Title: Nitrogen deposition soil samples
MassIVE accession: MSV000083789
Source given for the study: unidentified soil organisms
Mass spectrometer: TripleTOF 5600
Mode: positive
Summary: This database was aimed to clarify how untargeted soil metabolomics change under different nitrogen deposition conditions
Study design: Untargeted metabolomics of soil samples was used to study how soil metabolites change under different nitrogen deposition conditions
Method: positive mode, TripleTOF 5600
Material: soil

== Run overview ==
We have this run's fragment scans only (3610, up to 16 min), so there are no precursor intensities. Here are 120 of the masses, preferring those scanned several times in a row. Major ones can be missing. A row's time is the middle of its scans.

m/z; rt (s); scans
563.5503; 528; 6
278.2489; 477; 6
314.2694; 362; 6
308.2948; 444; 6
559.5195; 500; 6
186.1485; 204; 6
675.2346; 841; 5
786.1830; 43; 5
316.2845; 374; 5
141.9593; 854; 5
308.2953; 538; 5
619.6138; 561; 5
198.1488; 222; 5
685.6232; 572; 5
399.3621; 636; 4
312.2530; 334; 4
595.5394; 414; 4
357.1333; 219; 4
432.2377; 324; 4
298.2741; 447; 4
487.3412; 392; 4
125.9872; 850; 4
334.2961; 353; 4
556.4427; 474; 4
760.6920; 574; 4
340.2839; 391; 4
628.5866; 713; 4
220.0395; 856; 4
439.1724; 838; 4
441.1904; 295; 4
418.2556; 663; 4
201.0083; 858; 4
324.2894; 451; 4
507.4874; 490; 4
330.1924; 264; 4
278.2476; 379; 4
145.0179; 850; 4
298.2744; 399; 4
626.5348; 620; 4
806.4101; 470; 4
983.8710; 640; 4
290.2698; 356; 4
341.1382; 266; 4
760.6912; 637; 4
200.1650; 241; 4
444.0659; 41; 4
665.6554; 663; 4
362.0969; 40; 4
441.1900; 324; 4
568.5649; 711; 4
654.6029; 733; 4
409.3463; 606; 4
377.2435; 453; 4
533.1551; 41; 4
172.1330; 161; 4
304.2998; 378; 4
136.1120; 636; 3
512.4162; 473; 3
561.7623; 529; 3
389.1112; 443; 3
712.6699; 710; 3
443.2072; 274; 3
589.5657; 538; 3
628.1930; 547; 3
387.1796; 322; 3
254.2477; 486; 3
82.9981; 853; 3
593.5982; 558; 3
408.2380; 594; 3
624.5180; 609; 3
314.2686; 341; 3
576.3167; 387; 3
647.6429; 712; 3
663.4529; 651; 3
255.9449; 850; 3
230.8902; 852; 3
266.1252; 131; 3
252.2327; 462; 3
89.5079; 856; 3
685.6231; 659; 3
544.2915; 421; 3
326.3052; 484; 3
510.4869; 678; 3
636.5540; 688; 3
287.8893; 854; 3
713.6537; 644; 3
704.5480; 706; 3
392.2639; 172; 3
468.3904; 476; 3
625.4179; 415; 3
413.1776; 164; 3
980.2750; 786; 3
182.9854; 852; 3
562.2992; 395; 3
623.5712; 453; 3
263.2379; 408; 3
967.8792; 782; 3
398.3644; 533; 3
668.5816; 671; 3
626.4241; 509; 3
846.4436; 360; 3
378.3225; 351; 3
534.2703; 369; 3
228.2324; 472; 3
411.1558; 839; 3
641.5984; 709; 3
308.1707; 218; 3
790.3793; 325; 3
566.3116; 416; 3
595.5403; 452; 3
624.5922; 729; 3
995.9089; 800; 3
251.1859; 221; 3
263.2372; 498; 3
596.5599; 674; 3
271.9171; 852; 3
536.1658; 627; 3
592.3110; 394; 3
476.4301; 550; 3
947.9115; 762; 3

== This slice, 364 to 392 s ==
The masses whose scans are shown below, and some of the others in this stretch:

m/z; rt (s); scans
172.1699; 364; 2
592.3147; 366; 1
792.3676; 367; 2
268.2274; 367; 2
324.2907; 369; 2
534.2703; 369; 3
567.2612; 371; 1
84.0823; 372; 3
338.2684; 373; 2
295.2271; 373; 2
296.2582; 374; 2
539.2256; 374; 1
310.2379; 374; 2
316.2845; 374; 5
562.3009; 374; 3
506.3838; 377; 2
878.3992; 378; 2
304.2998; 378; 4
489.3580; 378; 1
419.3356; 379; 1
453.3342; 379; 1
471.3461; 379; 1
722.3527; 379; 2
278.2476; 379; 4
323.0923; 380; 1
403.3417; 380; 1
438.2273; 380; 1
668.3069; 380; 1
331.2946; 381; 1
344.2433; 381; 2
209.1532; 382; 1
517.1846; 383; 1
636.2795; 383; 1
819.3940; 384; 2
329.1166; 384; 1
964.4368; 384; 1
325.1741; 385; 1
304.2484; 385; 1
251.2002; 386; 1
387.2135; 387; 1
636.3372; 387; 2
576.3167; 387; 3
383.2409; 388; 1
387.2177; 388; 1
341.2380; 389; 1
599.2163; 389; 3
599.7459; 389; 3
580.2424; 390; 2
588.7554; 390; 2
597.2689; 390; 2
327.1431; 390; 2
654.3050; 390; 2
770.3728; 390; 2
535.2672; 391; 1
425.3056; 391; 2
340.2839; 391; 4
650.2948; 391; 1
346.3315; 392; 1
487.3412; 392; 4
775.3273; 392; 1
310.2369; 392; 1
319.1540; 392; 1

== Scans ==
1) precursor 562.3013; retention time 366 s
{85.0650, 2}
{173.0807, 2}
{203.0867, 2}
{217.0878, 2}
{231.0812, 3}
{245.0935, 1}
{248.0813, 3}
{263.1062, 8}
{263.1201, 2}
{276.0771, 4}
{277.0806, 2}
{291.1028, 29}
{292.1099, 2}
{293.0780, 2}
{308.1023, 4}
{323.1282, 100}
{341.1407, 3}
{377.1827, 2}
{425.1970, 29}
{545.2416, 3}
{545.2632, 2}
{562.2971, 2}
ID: Ion formula probably C30H44NO9+. Much of the strong signal is not assigned to this ion.

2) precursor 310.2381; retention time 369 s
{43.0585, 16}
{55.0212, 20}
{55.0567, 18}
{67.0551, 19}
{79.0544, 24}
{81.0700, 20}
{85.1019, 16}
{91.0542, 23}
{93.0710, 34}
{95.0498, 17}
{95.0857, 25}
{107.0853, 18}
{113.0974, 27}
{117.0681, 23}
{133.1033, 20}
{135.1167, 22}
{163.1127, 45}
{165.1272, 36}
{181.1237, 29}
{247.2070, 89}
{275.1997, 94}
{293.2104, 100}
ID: A weak lead: FA 18:3;O2 amide, C18H31NO3, [M+H]+. Estimated probability 0.53.
Peak assignments: 67.0551 C5H7+; 79.0544 C6H7+; 81.0700 C6H9+; 85.1019 C6H13+; 91.0542 C7H7+; 93.0710 C7H9+; 95.0498 C6H7O+; 95.0857 C7H11+; 107.0853 C8H11+; 113.0974 C7H13O+; 135.1167 C10H15+; 163.1127 C11H15O+; 165.1272 C11H17O+; 181.1237 C11H17O2+; 247.2070 C17H27O+ loss of CH5NO2; 275.1997 C18H27O2+ loss of H2O + NH3; 293.2104 C18H29O3+ loss of NH3

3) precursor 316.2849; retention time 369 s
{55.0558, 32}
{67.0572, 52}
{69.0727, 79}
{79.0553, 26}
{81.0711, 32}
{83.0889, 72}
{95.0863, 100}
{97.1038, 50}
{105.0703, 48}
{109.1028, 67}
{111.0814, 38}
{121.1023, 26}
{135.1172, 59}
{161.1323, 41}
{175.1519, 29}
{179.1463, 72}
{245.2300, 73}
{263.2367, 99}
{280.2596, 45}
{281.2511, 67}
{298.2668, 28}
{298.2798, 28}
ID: Composition C18H38NO3+; not identified further. A better scan would help confirm this. Much of the strong signal is not assigned to this ion.

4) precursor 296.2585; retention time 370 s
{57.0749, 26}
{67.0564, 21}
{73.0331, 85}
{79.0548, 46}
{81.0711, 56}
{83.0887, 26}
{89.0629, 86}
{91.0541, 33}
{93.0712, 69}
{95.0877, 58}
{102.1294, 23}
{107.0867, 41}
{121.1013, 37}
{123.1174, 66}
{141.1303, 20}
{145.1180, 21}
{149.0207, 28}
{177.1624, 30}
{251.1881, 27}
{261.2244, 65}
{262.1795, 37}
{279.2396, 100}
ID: Composition C18H34NO2+; not identified further. Much of the strong signal is not assigned to this ion.

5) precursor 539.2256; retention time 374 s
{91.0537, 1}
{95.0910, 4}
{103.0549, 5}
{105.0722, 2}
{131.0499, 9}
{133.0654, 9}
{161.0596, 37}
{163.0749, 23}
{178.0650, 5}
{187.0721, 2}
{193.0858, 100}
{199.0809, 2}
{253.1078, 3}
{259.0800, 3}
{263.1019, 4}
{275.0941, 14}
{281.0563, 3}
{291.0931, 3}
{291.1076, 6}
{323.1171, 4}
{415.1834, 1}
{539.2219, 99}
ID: Ion C28H36NaO9+, likely [M+Na]+ of C28H36O9; structure open. Estimated probability 0.92. Likely class: Phenols. This ion alone may not settle the call.
Peak assignments: 103.0549 C8H7+; 131.0499 C9H7O+; 133.0654 C9H9O+; 161.0596 C10H9O2+; 163.0749 C10H11O2+; 193.0858 C11H13O3+; 263.1019 C16H16NaO2+; 539.2219 C28H36NaO9+ precursor

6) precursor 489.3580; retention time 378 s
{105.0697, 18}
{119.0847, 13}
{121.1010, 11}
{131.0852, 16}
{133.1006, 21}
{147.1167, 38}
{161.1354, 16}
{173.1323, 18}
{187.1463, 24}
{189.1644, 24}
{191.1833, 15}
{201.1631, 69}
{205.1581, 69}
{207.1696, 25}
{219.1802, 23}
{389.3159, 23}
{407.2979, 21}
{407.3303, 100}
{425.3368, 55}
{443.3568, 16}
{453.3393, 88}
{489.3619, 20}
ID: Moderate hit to euscaphic acid, CC1CCC2(C(=O)O)CCC3(C)C(=CCC4C5(C)CC(O)C(O)C(C)(C)C5CCC43C)C2C1(C)O; C30H48O5 as [M+H]+. The formula is firmer than the structure. Could also be arjunic acid (CC1(C)CCC2(C(=O)O)CCC3(C)C(=CCC4C5(C)CC(O)C(O)C(C)(C)C5CCC43C)C2C1O). Belongs to Prenol lipids.
Peak assignments: 105.0697 C8H9+; 119.0847 C9H11+; 121.1010 C9H13+; 131.0852 C10H11+; 133.1006 C10H13+; 147.1167 C11H15+; 173.1323 C13H17+; 189.1644 C14H21+; 201.1631 C15H21+; 205.1581 C14H21O+; 407.3303 C29H43O+; 453.3393 C30H45O3+ loss of 2 H2O; 489.3619 C30H49O5+ precursor

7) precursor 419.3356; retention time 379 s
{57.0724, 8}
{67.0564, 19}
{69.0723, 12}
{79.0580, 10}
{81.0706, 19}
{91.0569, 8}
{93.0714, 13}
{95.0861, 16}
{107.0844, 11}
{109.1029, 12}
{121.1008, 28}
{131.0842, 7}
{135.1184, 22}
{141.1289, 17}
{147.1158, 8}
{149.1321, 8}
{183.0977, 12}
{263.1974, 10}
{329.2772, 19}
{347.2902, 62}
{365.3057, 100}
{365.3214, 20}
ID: Ion formula probably C23H47O6+. A better scan would help confirm this. Much of the strong signal is not assigned to this ion.

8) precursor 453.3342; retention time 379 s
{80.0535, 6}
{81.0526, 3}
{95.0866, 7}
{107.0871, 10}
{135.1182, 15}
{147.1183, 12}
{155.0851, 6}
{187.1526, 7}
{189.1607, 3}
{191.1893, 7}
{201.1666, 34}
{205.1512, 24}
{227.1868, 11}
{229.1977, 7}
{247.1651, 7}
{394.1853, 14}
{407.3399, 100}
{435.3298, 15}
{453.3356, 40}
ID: Appears at about the same time as scan 6, and together they fit one molecule, C30H48O5, as [M+H]+ there and [M+H-2H2O]+ here. The ion is then C30H45O3+.

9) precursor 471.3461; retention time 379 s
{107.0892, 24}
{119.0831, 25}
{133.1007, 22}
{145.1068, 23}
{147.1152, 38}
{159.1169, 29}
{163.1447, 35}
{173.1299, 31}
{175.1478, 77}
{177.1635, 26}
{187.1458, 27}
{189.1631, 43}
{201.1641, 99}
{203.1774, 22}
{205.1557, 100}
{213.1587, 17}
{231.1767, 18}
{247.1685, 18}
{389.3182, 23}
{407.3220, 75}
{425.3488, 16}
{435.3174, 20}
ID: Composition C30H47O4+; not identified further. A better scan would help confirm this. Much of the strong signal is not assigned to this ion.

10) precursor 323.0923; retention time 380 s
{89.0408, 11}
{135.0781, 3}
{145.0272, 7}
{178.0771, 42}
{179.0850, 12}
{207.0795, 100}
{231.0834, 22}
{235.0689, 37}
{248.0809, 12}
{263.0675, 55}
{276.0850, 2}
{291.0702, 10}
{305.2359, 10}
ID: Composition C19H15O5+; not identified further. Estimated probability 1.00. Likely class: Dihydrofurans.
Peak assignments: 145.0272 C9H5O2+; 179.0850 C14H11+; 207.0795 C15H11O+

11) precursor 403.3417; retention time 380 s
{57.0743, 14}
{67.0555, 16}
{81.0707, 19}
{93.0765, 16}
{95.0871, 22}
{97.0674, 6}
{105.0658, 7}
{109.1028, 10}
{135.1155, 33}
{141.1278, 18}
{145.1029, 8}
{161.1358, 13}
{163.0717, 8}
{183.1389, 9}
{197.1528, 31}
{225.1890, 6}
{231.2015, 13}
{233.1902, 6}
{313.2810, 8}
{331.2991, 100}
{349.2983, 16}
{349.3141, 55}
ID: Fragments with one fitting formula: 81.0707 C6H9+, 67.0555 C5H7+. No formula scored well. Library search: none.

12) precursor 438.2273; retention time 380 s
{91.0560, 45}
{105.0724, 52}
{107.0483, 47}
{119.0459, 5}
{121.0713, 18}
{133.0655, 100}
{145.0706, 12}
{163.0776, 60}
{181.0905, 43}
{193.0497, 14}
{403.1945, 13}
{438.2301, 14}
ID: Ion formula probably C26H32NO5+. A better scan would help confirm this. Much of the strong signal is not assigned to this ion.

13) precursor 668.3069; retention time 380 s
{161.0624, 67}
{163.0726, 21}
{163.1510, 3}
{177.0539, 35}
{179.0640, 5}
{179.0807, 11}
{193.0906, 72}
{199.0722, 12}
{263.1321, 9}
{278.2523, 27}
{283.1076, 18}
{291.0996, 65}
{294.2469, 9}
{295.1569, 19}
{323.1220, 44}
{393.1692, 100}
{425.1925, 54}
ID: Ion formula probably C37H42N5O7+. Estimated probability 0.51.
Peak assignments: 163.0726 C5H11N2O4+; 177.0539 C10H9O3+; 179.0807 C9H11N2O2+; 199.0722 C8H11N2O4+; 283.1076 C16H15N2O3+; 295.1569 C17H19N4O+; 323.1220 C15H19N2O6+

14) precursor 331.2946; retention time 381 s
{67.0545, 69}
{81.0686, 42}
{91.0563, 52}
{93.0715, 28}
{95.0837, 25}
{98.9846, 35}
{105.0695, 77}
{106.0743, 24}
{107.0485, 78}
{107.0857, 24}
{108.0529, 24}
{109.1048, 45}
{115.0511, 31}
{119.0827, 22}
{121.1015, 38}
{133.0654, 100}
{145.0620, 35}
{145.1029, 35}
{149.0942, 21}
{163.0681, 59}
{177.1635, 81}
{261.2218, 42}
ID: Ion formula probably C18H39N2O3+. This ion alone may not settle the call. Estimated probability 0.84.
Peak assignments: 67.0545 C5H7+; 81.0686 C6H9+; 105.0695 C8H9+; 107.0485 C7H7O+; 107.0857 C8H11+; 115.0511 C4H7N2O2+; 119.0827 C4H11N2O2+; 121.1015 C9H13+; 133.0654 C9H9O+; 177.1635 C13H21+

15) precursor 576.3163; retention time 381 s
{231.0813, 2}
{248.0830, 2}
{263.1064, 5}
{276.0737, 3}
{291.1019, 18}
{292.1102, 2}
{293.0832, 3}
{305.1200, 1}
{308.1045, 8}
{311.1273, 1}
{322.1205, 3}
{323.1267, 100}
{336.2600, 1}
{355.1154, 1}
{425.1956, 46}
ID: Ion formula probably C31H46NO9+. Much of the strong signal is not assigned to this ion.

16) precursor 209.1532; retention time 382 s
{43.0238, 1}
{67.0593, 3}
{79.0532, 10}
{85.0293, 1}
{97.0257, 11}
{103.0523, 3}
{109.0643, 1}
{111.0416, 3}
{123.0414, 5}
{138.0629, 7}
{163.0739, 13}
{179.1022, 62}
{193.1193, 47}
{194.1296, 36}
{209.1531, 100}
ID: Ion formula probably C13H21O2+. The call may need more than this one scan.

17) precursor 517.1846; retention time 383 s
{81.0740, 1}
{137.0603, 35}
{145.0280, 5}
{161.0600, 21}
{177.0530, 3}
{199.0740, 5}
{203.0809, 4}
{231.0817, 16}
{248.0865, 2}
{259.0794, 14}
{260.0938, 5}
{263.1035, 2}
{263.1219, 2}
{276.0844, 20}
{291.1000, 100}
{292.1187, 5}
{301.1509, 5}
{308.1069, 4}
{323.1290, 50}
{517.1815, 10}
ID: Ion C30H29O8+, likely [M+H]+ of C30H28O8; structure open. Estimated probability 0.74.
Peak assignments: 137.0603 C8H9O2+; 145.0280 C9H5O2+; 161.0600 C10H9O2+; 199.0740 C13H11O2+; 231.0817 C17H11O+; 259.0794 C11H15O7+; 291.1000 C19H15O3+; 323.1290 C20H19O4+; 517.1815 C30H29O8+ precursor

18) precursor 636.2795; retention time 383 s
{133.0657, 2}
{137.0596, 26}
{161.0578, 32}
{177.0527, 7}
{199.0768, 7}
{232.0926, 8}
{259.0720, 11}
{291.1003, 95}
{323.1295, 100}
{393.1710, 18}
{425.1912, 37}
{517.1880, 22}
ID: Formula candidates: C33H43NNaO10+ 0.24. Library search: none.

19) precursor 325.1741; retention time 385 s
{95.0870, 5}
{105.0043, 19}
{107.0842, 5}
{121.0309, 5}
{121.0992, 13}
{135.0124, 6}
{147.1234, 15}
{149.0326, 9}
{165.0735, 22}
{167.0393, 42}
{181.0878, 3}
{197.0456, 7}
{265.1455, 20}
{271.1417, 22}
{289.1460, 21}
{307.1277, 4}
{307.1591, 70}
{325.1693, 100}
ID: Precursor loses 3 H2O to 271.1417. Fragments with one fitting formula: 147.1234 C5H15N4O+, 95.0870 C7H11+. No formula scored well. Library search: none.

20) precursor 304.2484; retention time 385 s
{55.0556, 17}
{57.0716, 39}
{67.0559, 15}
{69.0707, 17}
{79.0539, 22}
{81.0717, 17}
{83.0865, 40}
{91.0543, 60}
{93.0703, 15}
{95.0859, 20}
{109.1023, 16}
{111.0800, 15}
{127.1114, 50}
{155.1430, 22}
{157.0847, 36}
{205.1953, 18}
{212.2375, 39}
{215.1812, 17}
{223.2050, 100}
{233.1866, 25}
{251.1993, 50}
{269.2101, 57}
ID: Ion formula probably C16H34NO4+. Estimated probability 0.51.
Peak assignments: 55.0556 C4H7+; 69.0707 C5H9+; 79.0539 C6H7+; 83.0865 C6H11+; 91.0543 C7H7+; 93.0703 C7H9+; 95.0859 C7H11+; 109.1023 C8H13+; 111.0800 C7H11O+; 127.1114 C8H15O+; 155.1430 C10H19O+; 157.0847 C8H13O3+; 205.1953 C15H25+; 212.2375 C14H30N+ loss of C2H4O4; 215.1812 C16H23+; 223.2050 C15H27O+; 251.1993 C16H27O2+ loss of 2 H2O + NH3; 269.2101 C16H29O3+ loss of H2O + NH3

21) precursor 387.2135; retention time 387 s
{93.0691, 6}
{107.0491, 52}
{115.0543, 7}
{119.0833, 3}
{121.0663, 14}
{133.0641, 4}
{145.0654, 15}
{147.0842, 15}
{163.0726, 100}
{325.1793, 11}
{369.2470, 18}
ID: Ion formula probably C23H31O5+. A better scan would help confirm this.

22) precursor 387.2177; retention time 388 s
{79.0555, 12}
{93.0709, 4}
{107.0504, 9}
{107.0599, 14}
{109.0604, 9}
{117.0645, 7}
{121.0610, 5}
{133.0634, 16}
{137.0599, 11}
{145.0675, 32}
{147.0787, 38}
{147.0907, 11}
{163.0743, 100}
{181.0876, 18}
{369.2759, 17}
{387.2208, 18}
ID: Ion formula probably C23H31O5+. Estimated probability 0.74.
Peak assignments: 79.0555 C6H7+; 93.0709 C7H9+; 107.0504 C7H7O+; 133.0634 C9H9O+; 137.0599 C8H9O2+; 163.0743 C10H11O2+; 387.2208 C23H31O5+ precursor
Chance of each structure for C23H30O5 [M+H]+: CCC(C)c1ccc(OC(=O)COc2c(COC)cc(C)cc2COC)cc1: 5%; CC=Cc1ccc(OC(C)C(OC(C)C)c2ccc(O)c(CO)c2)c(OC)c1: 4%; COc1cc(CCCc2cc(OC)c(O)c(OC)c2)ccc1OCC=C(C)C (in silico): 4%; something else: 87%

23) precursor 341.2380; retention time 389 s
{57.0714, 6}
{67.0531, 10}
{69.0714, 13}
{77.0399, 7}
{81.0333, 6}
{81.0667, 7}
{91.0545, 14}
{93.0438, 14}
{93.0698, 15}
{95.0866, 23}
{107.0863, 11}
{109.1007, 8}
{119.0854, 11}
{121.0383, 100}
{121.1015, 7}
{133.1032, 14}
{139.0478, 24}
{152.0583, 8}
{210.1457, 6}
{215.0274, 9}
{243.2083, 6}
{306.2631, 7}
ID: Fragments with one fitting formula: 121.1015 C9H13+, 119.0854 C9H11+, 107.0863 C8H11+, 95.0866 C7H11+, 93.0698 C7H9+, 91.0545 C7H7+. No formula scored well. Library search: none.

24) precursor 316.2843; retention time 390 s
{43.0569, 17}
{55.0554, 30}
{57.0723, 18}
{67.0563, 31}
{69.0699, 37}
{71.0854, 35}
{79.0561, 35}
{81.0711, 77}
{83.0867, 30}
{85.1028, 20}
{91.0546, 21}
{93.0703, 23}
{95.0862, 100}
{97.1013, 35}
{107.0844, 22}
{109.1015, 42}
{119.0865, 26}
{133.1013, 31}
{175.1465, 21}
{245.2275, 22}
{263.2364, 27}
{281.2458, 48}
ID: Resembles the [M+NH4]+ spectrum of MG 18:2 (m/z 372.3108); the precursor differs by -C3H4O. Formula C18H34O3, [M+NH4]+. The formula is firmer than the structure.
Peak assignments: 55.0554 C4H7+; 71.0854 C5H11+; 81.0711 C6H9+; 83.0867 C6H11+; 91.0546 C7H7+; 93.0703 C7H9+; 95.0862 C7H11+; 97.1013 C7H13+; 107.0844 C8H11+; 109.1015 C8H13+; 119.0865 C9H11+; 133.1013 C10H13+; 245.2275 C18H29+; 263.2364 C18H31O+ loss of 2 H2O + NH3; 281.2458 C18H33O2+ loss of H2O + NH3

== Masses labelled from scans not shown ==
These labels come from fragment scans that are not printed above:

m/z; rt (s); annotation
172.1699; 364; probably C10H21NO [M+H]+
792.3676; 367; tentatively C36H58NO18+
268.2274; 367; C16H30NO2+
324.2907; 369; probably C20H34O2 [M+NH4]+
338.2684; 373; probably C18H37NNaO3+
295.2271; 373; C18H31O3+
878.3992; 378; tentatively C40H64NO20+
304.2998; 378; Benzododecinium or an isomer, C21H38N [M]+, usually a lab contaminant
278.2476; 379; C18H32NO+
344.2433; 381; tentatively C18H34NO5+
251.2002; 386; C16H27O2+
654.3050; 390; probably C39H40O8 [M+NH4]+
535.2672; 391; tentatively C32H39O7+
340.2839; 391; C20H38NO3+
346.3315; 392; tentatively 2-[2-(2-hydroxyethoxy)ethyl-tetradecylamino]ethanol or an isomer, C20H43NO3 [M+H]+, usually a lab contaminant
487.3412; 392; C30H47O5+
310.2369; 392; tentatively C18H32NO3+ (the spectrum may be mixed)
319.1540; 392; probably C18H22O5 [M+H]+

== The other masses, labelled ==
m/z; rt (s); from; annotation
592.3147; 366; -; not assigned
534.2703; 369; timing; probably [M+NH4]+ of the molecule that gives 539.2256 (C28H36O9)
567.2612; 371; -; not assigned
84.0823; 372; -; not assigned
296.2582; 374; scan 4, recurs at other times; probably C18H34NO2+ (the spectrum may be mixed) (perhaps background, or a peak's tail)
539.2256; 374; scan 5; probably C28H36O9 [M+Na]+
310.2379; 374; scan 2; tentatively FA 18:3;O2 amide, C18H31NO3 [M+H]+
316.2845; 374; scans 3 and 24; probably C18H34O3 [M+NH4]+
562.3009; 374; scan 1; tentatively C30H44NO9+ (the spectrum may be mixed)
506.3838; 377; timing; probably [M+NH4]+ of the molecule that gives 489.3580 (tentatively euscaphic acid or an isomer)
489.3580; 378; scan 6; tentatively euscaphic acid or an isomer, C30H48O5 [M+H]+
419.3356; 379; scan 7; tentatively C23H47O6+ (the spectrum may be mixed)
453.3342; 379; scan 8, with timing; probably [M+H-2H2O]+ of the molecule that gives 489.3580 (tentatively euscaphic acid or an isomer)
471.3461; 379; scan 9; probably C30H47O4+ (the spectrum may be mixed)
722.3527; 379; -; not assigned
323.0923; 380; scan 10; C19H15O5+
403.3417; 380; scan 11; not assigned
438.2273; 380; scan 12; tentatively C26H32NO5+ (the spectrum may be mixed)
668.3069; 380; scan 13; tentatively C37H42N5O7+
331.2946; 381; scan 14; tentatively C18H39N2O3+
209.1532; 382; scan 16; tentatively C13H21O2+
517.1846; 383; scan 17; probably C30H28O8 [M+H]+
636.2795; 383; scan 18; not assigned
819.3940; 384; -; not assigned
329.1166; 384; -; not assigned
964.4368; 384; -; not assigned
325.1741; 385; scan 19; not assigned
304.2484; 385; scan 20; tentatively C16H34NO4+
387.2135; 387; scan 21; tentatively C23H31O5+
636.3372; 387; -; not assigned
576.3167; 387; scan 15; tentatively C31H46NO9+ (the spectrum may be mixed)
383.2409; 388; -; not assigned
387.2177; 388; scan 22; tentatively C23H31O5+
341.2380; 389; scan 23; not assigned
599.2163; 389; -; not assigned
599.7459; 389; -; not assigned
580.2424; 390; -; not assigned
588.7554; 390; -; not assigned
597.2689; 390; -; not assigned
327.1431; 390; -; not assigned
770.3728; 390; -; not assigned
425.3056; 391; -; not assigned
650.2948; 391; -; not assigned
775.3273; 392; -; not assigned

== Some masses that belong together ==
- At 374 s, 2 masses probably come from one molecule, C28H36O9: 539.2256 [M+Na]+ and 534.2703 [M+NH4]+.
- At 378 s, 3 masses probably come from one molecule, tentatively euscaphic acid or an isomer (C30H48O5): 489.3580 [M+H]+, 506.3838 [M+NH4]+ and 453.3342 [M+H-2H2O]+.